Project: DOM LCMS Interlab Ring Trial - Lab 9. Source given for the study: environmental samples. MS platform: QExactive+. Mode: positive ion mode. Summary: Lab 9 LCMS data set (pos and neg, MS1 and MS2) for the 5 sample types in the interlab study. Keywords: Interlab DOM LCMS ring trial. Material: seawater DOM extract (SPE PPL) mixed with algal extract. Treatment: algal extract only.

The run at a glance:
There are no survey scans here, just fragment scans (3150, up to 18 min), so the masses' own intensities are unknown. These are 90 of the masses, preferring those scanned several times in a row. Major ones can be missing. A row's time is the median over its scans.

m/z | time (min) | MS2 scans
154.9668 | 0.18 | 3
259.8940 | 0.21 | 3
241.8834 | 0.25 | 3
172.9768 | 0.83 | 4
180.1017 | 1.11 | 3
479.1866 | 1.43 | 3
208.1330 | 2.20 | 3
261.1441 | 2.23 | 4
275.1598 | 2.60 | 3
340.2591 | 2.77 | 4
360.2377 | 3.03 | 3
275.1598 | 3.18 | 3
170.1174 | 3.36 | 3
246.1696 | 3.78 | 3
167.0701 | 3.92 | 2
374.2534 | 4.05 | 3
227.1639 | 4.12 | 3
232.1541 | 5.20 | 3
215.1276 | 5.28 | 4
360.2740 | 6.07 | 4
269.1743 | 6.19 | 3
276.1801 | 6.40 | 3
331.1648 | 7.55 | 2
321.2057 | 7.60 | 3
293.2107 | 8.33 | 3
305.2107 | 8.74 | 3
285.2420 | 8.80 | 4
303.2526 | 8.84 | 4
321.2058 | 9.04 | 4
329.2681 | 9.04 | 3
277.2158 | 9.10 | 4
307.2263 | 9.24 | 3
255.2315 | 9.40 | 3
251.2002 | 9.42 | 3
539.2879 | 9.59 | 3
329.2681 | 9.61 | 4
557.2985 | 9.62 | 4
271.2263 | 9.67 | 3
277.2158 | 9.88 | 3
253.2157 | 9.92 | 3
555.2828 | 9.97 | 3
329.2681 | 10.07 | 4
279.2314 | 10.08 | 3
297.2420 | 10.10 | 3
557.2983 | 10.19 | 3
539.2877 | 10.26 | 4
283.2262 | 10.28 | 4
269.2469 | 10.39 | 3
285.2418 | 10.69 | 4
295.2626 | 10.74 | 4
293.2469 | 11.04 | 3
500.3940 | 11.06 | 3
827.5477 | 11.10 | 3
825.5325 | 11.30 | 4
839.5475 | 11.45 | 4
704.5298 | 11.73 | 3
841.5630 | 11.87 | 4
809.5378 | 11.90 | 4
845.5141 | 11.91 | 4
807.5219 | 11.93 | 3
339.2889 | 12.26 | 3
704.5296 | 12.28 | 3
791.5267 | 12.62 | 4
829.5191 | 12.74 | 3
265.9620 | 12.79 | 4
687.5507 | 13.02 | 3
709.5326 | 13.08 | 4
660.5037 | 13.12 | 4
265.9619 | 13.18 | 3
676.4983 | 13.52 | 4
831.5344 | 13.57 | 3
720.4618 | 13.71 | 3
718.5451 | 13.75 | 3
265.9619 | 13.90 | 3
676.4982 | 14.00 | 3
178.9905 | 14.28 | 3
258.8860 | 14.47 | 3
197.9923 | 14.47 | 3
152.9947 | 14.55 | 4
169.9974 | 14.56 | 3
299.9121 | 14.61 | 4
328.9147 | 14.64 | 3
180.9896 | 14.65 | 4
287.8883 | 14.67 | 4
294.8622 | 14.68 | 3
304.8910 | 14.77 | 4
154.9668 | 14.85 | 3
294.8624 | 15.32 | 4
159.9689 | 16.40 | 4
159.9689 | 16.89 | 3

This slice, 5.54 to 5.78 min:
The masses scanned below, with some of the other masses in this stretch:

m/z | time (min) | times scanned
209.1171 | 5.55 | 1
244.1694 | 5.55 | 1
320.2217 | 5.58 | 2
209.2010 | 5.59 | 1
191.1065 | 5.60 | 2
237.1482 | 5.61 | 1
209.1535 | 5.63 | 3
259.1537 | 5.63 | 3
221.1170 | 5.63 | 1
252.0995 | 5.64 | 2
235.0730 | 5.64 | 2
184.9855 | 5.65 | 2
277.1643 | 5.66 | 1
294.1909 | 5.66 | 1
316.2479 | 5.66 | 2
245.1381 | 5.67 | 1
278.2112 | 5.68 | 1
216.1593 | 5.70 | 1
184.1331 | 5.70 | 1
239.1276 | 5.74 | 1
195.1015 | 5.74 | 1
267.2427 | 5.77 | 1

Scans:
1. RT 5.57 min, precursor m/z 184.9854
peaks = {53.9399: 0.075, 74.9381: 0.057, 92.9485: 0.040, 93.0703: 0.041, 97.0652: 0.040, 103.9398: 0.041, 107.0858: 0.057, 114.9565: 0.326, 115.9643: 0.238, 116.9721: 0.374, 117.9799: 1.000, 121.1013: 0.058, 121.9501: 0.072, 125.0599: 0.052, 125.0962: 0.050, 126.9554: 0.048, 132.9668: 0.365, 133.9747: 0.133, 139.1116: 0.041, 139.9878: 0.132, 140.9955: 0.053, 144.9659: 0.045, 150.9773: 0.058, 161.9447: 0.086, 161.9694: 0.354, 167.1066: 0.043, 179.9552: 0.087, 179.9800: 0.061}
Reads as inorganic or metal-containing ion.

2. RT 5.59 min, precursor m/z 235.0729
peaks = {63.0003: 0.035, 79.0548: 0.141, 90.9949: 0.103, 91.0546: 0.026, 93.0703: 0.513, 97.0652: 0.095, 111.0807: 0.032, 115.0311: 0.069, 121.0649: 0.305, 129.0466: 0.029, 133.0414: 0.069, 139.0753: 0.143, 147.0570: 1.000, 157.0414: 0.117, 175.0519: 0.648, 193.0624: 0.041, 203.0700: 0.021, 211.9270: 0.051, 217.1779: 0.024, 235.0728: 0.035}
Composition C11H16KO3+; not identified further. Another ion of the same compound would help confirm this.
Peak formulas, by exact mass:
- 79.0548 C6H7+
- 90.9949 C4H4K+
- 93.0703 C7H9+
- 97.0652 C6H9O+
- 121.0649 C8H9O+
- 133.0414 C7H10K+
- 139.0753 C8H11O2+
- 147.0570 C8H12K+
- 157.0414 C9H10K+
- 175.0519 C9H12KO+
- 193.0624 C9H14KO2+
- 235.0728 C11H16KO3+ precursor

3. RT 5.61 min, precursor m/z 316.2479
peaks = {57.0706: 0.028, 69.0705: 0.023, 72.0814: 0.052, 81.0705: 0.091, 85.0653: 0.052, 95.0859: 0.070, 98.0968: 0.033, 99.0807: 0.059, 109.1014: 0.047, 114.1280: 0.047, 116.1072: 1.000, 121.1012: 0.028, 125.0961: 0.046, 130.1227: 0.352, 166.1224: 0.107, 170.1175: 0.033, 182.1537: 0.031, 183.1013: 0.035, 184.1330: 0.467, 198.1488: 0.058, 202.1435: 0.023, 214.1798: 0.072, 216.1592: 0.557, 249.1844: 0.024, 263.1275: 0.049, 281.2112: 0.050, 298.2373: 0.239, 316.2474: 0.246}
Best ion formula, uncertain: C17H34NO4+.
Peak formulas, by exact mass:
- 72.0814 C4H10N+
- 81.0705 C6H9+
- 85.0653 C5H9O+
- 95.0859 C7H11+
- 99.0807 C6H11O+
- 109.1014 C8H13+
- 114.1280 C7H16N+
- 116.1072 C6H14NO+
- 125.0961 C8H13O+
- 130.1227 C7H16NO+
- 166.1224 C10H16NO+
- 184.1330 C10H18NO2+
- 198.1488 C11H20NO2+
- 214.1798 C12H24NO2+
- 216.1592 C11H22NO3+
- 281.2112 C17H29O3+
- 298.2373 C17H32NO3+
- 316.2474 C17H34NO4+ precursor

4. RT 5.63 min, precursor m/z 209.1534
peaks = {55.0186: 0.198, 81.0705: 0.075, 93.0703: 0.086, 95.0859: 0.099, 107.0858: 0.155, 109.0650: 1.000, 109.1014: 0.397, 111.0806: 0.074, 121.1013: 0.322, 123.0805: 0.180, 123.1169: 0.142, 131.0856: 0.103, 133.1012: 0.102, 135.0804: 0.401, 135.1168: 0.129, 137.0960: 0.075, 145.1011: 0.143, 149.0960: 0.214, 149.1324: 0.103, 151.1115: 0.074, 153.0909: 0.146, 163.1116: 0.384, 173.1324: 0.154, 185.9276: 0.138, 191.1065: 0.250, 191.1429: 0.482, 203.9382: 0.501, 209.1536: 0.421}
Likely formula C13H20O2 ([M+H]+, ion C13H21O2+).
Peak formulas, by exact mass:
- 55.0186 C3H3O+
- 81.0705 C6H9+
- 93.0703 C7H9+
- 95.0859 C7H11+
- 107.0858 C8H11+
- 109.0650 C7H9O+
- 109.1014 C8H13+
- 111.0806 C7H11O+
- 121.1013 C9H13+
- 123.0805 C8H11O+
- 123.1169 C9H15+
- 131.0856 C10H11+
- 133.1012 C10H13+
- 135.0804 C9H11O+
- 135.1168 C10H15+
- 137.0960 C9H13O+
- 145.1011 C11H13+
- 149.0960 C10H13O+
- 149.1324 C11H17+
- 151.1115 C10H15O+
- 153.0909 C9H13O2+
- 163.1116 C11H15O+
- 173.1324 C13H17+
- 191.1429 C13H19O+
- 209.1536 C13H21O2+ precursor

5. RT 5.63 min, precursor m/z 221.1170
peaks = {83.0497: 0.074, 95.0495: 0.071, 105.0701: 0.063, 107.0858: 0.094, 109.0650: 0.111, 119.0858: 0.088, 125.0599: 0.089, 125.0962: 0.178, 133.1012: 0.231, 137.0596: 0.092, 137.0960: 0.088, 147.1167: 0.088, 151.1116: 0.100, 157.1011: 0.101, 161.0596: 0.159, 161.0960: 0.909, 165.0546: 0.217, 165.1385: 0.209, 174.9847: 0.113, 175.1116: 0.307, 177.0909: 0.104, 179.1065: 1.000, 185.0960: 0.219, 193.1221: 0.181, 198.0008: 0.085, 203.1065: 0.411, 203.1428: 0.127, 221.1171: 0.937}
Composition C13H17O3+; not identified further.
Peak formulas, by exact mass:
- 83.0497 C5H7O+
- 95.0495 C6H7O+
- 105.0701 C8H9+
- 107.0858 C8H11+
- 109.0650 C7H9O+
- 119.0858 C9H11+
- 125.0599 C7H9O2+
- 125.0962 C8H13O+
- 133.1012 C10H13+
- 137.0596 C8H9O2+
- 137.0960 C9H13O+
- 147.1167 C11H15+
- 151.1116 C10H15O+
- 157.1011 C12H13+
- 161.0596 C10H9O2+
- 161.0960 C11H13O+
- 165.0546 C9H9O3+
- 175.1116 C12H15O+
- 177.0909 C11H13O2+
- 179.1065 C11H15O2+
- 185.0960 C13H13O+
- 193.1221 C12H17O2+
- 203.1065 C13H15O2+
- 221.1171 C13H17O3+ precursor

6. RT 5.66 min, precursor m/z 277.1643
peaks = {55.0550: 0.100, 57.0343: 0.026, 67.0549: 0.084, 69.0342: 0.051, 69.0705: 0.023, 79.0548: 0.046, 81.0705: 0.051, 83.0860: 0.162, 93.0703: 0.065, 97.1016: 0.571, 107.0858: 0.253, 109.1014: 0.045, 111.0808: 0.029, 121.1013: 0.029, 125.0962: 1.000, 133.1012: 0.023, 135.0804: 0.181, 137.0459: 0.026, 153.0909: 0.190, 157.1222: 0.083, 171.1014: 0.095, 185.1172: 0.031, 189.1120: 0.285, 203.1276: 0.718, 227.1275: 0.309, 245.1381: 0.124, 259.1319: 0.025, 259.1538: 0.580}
Likely formula C13H24O6 ([M+H]+, ion C13H25O6+).
Candidates for C13H24O6 [M+H]+, with the chance of each:
- 9-O-(2,3-dihydroxypropyl) 1-O-methyl nonanedioate, COC(=O)CCCCCCCC(=O)OCC(O)CO (in silico) 14%
- none of these 86%
Peak formulas, by exact mass:
- 55.0550 C4H7+
- 67.0549 C5H7+
- 69.0342 C4H5O+
- 79.0548 C6H7+
- 81.0705 C6H9+
- 83.0860 C6H11+
- 93.0703 C7H9+
- 97.1016 C7H13+
- 107.0858 C8H11+
- 109.1014 C8H13+
- 125.0962 C8H13O+
- 135.0804 C9H11O+
- 157.1222 C9H17O2+
- 171.1014 C9H15O3+
- 189.1120 C9H17O4+
- 203.1276 C10H19O4+
- 227.1275 C12H19O4+
- 245.1381 C12H21O5+
- 259.1538 C13H23O5+

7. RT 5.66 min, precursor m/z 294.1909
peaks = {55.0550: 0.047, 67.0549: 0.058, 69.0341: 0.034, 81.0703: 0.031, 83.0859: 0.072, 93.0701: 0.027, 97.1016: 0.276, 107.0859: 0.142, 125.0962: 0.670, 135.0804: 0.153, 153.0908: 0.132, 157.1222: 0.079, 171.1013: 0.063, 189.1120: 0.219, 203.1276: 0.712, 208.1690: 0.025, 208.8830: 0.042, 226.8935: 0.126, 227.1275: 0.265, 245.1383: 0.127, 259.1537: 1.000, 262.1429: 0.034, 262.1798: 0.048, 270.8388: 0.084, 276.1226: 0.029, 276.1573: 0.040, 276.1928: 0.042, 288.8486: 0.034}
Elutes with scan 6, and the two masses fit one molecule, C13H24O6, as [M+H]+ there and [M+NH4]+ here. That would make the ion C13H28NO6+.
Candidates for C13H24O6 [M+NH4]+, with the chance of each:
- 9-O-(2,3-dihydroxypropyl) 1-O-methyl nonanedioate, COC(=O)CCCCCCCC(=O)OCC(O)CO (in silico) 9%
- COC(=O)CCCCCCCC(=O)OC(CO)CO (in silico) 3%
- none of these 88%
Peak formulas, by exact mass:
- 55.0550 C4H7+
- 67.0549 C5H7+
- 83.0859 C6H11+
- 97.1016 C7H13+
- 107.0859 C8H11+
- 125.0962 C8H13O+
- 135.0804 C9H11O+
- 153.0908 C9H13O2+
- 157.1222 C9H17O2+
- 189.1120 C9H17O4+
- 203.1276 C10H19O4+
- 227.1275 C12H19O4+
- 245.1383 C12H21O5+
- 259.1537 C13H23O5+

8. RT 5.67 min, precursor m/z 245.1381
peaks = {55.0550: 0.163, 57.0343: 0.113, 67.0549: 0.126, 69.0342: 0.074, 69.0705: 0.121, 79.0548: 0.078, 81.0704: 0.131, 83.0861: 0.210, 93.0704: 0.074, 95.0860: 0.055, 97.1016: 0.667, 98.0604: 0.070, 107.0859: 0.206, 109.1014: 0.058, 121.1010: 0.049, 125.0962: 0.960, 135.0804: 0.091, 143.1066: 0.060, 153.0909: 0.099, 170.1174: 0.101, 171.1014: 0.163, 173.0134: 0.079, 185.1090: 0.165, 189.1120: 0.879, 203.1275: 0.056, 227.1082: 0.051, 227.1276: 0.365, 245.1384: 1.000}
Composition C12H21O5+; not identified further.
Peak formulas, by exact mass:
- 55.0550 C4H7+
- 57.0343 C3H5O+
- 67.0549 C5H7+
- 69.0342 C4H5O+
- 69.0705 C5H9+
- 79.0548 C6H7+
- 81.0704 C6H9+
- 83.0861 C6H11+
- 93.0704 C7H9+
- 95.0860 C7H11+
- 97.1016 C7H13+
- 107.0859 C8H11+
- 109.1014 C8H13+
- 121.1010 C9H13+
- 125.0962 C8H13O+
- 135.0804 C9H11O+
- 143.1066 C8H15O2+
- 153.0909 C9H13O2+
- 171.1014 C9H15O3+
- 189.1120 C9H17O4+
- 203.1275 C10H19O4+
- 227.1276 C12H19O4+
- 245.1384 C12H21O5+ precursor

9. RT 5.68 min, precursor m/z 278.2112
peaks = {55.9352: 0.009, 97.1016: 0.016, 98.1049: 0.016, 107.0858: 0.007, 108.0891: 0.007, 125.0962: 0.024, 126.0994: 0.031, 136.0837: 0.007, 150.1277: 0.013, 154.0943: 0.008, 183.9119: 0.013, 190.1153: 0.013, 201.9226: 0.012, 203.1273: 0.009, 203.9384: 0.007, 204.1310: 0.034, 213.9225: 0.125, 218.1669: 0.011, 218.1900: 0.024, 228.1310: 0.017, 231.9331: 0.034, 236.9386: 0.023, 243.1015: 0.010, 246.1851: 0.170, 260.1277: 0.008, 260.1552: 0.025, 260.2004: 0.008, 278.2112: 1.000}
Best ion formula, uncertain: C17H28NO2+.

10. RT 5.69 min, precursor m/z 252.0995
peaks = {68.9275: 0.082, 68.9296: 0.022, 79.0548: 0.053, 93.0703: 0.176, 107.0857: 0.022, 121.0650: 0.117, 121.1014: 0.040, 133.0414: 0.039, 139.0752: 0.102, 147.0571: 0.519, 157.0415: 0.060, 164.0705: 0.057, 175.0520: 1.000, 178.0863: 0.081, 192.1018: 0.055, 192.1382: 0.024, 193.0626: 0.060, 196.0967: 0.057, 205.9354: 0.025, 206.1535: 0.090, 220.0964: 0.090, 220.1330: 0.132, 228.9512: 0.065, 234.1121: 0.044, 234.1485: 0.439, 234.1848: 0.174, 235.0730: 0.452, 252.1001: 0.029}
Likely formula C10H15ClO4 ([M+NH4]+, ion C10H19ClNO4+).
Peak formulas, by exact mass:
- 79.0548 C6H7+
- 93.0703 C7H9+
- 121.0650 C8H9O+
- 121.1014 C9H13+
- 139.0752 C8H11O2+
- 147.0571 C7H12ClO+
- 157.0415 C8H10ClO+
- 175.0520 C8H12ClO2+
- 193.0626 C8H14ClO3+
- 235.0730 C10H16ClO4+
- 252.1001 C10H19ClNO4+ precursor

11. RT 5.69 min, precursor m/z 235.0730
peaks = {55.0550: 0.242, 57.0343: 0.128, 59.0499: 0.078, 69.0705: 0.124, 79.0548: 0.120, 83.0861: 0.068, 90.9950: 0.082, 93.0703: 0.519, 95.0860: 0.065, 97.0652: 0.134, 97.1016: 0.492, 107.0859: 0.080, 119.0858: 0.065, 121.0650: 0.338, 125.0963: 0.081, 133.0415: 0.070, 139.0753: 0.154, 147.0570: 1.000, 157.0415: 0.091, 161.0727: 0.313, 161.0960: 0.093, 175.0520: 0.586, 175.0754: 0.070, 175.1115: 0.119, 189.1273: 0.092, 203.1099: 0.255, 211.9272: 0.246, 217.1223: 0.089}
Appears at about the same time as scan 10, and together they fit one molecule, C10H15ClO4, as [M+NH4]+ there and [M+H]+ here. The ion is then C10H16ClO4+.
Peak formulas, by exact mass:
- 55.0550 C4H7+
- 57.0343 C3H5O+
- 59.0499 C3H7O+
- 69.0705 C5H9+
- 79.0548 C6H7+
- 83.0861 C6H11+
- 90.9950 C3H4ClO+
- 93.0703 C7H9+
- 95.0860 C7H11+
- 97.0652 C6H9O+
- 97.1016 C7H13+
- 107.0859 C8H11+
- 119.0858 C9H11+
- 121.0650 C8H9O+
- 125.0963 C8H13O+
- 133.0415 C6H10ClO+
- 139.0753 C8H11O2+
- 147.0570 C7H12ClO+
- 157.0415 C8H10ClO+
- 161.0727 C8H14ClO+
- 175.0520 C8H12ClO2+

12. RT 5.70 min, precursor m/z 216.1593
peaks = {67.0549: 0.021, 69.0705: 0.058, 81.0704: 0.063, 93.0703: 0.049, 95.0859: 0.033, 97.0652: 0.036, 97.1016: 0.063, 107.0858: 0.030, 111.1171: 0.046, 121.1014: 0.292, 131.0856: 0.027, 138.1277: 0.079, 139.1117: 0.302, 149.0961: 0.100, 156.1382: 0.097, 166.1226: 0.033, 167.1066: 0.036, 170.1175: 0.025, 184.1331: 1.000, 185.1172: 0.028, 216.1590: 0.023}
Likely formula C11H21NO3 ([M+H]+, ion C11H22NO3+). Likely class: Fatty Acyls.
Peak formulas, by exact mass:
- 69.0705 C5H9+
- 81.0704 C6H9+
- 93.0703 C7H9+
- 97.1016 C7H13+
- 111.1171 C8H15+
- 121.1014 C9H13+
- 138.1277 C9H16N+
- 139.1117 C9H15O+
- 149.0961 C10H13O+
- 156.1382 C9H18NO+
- 184.1331 C10H18NO2+
- 216.1590 C11H22NO3+ precursor

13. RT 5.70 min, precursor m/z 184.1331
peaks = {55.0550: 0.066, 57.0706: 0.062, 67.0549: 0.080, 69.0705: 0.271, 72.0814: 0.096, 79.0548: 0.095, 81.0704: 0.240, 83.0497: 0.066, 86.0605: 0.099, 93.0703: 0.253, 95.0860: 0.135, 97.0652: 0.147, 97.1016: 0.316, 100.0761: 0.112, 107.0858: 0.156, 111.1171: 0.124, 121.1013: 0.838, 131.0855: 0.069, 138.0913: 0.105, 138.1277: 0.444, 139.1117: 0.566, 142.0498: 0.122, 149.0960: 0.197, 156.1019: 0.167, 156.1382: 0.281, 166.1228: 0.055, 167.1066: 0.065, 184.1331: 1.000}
Composition C10H18NO2+; not identified further.
Peak formulas, by exact mass:
- 55.0550 C4H7+
- 57.0706 C4H9+
- 67.0549 C5H7+
- 69.0705 C5H9+
- 72.0814 C4H10N+
- 79.0548 C6H7+
- 81.0704 C6H9+
- 83.0497 C5H7O+
- 86.0605 C4H8NO+
- 93.0703 C7H9+
- 95.0860 C7H11+
- 97.0652 C6H9O+
- 97.1016 C7H13+
- 100.0761 C5H10NO+
- 107.0858 C8H11+
- 111.1171 C8H15+
- 121.1013 C9H13+
- 131.0855 C10H11+
- 138.0913 C8H12NO+
- 138.1277 C9H16N+
- 139.1117 C9H15O+
- 149.0960 C10H13O+
- 156.1019 C8H14NO2+
- 156.1382 C9H18NO+
- 166.1228 C10H16NO+
- 167.1066 C10H15O2+
- 184.1331 C10H18NO2+ precursor

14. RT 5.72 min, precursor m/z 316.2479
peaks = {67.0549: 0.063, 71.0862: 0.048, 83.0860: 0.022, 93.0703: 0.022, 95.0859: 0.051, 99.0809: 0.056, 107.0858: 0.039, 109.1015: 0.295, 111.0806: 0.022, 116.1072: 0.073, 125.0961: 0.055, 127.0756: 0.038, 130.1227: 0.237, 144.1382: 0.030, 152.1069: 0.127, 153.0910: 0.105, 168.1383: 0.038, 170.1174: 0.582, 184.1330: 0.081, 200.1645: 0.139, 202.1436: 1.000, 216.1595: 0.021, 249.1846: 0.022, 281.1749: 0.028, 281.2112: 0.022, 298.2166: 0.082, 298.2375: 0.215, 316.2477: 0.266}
Best ion formula, uncertain: C17H34NO4+.
Peak formulas, by exact mass:
- 67.0549 C5H7+
- 71.0862 C5H11+
- 95.0859 C7H11+
- 99.0809 C6H11O+
- 109.1015 C8H13+
- 116.1072 C6H14NO+
- 125.0961 C8H13O+
- 130.1227 C7H16NO+
- 152.1069 C9H14NO+
- 153.0910 C9H13O2+
- 170.1174 C9H16NO2+
- 184.1330 C10H18NO2+
- 200.1645 C11H22NO2+
- 202.1436 C10H20NO3+
- 298.2375 C17H32NO3+
- 316.2477 C17H34NO4+ precursor

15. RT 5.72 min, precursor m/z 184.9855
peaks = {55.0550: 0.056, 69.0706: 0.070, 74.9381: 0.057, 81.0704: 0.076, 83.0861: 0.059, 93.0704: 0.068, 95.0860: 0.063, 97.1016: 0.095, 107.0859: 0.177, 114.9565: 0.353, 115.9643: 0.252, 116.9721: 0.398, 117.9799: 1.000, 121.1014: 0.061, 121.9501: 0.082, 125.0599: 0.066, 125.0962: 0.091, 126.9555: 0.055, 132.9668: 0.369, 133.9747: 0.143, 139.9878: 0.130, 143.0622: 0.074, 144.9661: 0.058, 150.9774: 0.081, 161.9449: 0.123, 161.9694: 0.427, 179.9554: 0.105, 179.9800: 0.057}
Reads as inorganic or metal-containing ion.

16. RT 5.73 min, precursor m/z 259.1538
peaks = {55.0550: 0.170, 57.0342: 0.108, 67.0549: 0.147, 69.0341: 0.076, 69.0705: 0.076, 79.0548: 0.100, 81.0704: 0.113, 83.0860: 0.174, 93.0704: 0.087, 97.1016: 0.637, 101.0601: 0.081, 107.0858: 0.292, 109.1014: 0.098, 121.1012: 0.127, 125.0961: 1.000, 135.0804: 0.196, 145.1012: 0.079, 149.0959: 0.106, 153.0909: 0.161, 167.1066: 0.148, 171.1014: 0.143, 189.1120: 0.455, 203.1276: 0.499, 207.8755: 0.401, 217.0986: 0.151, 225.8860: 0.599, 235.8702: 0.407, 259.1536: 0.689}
Likely formula C13H22O5 ([M+H]+, ion C13H23O5+).
Peak formulas, by exact mass:
- 55.0550 C4H7+
- 57.0342 C3H5O+
- 67.0549 C5H7+
- 69.0341 C4H5O+
- 69.0705 C5H9+
- 79.0548 C6H7+
- 81.0704 C6H9+
- 83.0860 C6H11+
- 93.0704 C7H9+
- 97.1016 C7H13+
- 101.0601 C5H9O2+
- 107.0858 C8H11+
- 109.1014 C8H13+
- 121.1012 C9H13+
- 125.0961 C8H13O+
- 135.0804 C9H11O+
- 145.1012 C11H13+
- 149.0959 C10H13O+
- 153.0909 C9H13O2+
- 167.1066 C10H15O2+
- 171.1014 C9H15O3+
- 189.1120 C9H17O4+
- 203.1276 C10H19O4+
- 259.1536 C13H23O5+ precursor

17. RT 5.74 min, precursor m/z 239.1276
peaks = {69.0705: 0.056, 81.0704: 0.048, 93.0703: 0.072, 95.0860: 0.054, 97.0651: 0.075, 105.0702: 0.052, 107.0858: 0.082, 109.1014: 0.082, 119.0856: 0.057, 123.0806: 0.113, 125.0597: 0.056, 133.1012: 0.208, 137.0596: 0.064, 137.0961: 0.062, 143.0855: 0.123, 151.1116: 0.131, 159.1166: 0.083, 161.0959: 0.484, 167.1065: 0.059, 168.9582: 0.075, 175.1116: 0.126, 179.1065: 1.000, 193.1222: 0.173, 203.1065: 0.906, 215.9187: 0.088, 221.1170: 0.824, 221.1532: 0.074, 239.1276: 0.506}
Likely formula C13H18O4 ([M+H]+, ion C13H19O4+).
Peak formulas, by exact mass:
- 69.0705 C5H9+
- 81.0704 C6H9+
- 93.0703 C7H9+
- 95.0860 C7H11+
- 97.0651 C6H9O+
- 105.0702 C8H9+
- 107.0858 C8H11+
- 109.1014 C8H13+
- 119.0856 C9H11+
- 123.0806 C8H11O+
- 125.0597 C7H9O2+
- 133.1012 C10H13+
- 137.0596 C8H9O2+
- 137.0961 C9H13O+
- 143.0855 C11H11+
- 151.1116 C10H15O+
- 159.1166 C12H15+
- 161.0959 C11H13O+
- 167.1065 C10H15O2+
- 175.1116 C12H15O+
- 179.1065 C11H15O2+
- 193.1222 C12H17O2+
- 203.1065 C13H15O2+
- 221.1170 C13H17O3+
- 239.1276 C13H19O4+ precursor

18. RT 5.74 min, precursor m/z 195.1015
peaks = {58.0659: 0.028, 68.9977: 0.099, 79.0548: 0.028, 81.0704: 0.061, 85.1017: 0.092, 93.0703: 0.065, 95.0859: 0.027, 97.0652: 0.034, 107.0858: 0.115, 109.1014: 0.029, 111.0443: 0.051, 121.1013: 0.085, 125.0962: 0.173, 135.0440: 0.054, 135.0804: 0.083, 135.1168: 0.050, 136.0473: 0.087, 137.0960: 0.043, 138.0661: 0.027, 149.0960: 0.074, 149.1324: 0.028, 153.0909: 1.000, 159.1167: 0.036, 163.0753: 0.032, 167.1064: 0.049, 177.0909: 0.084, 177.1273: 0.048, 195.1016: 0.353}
Composition C11H15O3+; not identified further.
Peak formulas, by exact mass:
- 68.9977 C3HO2+
- 81.0704 C6H9+
- 93.0703 C7H9+
- 107.0858 C8H11+
- 111.0443 C6H7O2+
- 121.1013 C9H13+
- 125.0962 C8H13O+
- 135.0440 C8H7O2+
- 135.0804 C9H11O+
- 137.0960 C9H13O+
- 149.0960 C10H13O+
- 153.0909 C9H13O2+
- 167.1064 C10H15O2+
- 177.0909 C11H13O2+
- 195.1016 C11H15O3+ precursor

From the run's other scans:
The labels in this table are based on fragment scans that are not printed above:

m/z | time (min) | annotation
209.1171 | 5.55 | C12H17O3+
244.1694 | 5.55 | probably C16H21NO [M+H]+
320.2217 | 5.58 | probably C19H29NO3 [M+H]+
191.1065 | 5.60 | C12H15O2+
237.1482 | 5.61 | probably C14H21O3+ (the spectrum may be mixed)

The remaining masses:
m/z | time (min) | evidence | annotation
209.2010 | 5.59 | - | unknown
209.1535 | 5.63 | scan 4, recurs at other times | probably C13H20O2 [M+H]+ (perhaps background, or a peak's tail)
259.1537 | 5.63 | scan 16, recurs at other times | probably C13H22O5 [M+H]+ (perhaps background, or a peak's tail)
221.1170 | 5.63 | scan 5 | C13H17O3+
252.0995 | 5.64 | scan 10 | probably C10H15ClO4 [M+NH4]+
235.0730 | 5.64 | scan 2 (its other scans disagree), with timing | probably C11H16KO3+, though it may just be [M+H]+ of the molecule that gives 252.0995 (C10H15ClO4)
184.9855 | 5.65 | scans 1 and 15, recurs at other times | probably an inorganic or metal-containing ion (perhaps background, or a peak's tail)
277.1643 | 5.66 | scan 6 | probably C13H24O6 [M+H]+
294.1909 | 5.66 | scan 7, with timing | probably [M+NH4]+ of the molecule that gives 277.1643 (C13H24O6)
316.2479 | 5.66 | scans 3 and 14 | tentatively C17H34NO4+
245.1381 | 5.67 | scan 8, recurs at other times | C12H21O5+ (perhaps background, or a peak's tail)
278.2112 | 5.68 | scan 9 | tentatively C17H28NO2+
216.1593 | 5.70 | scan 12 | probably C11H21NO3 [M+H]+
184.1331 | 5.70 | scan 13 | C10H18NO2+
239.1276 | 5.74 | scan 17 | probably C13H18O4 [M+H]+
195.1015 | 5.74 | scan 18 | C11H15O3+
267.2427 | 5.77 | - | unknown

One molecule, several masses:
- At 5.66 min, 2 masses probably come from one molecule, C13H24O6: 277.1643 [M+H]+ and 294.1909 [M+NH4]+.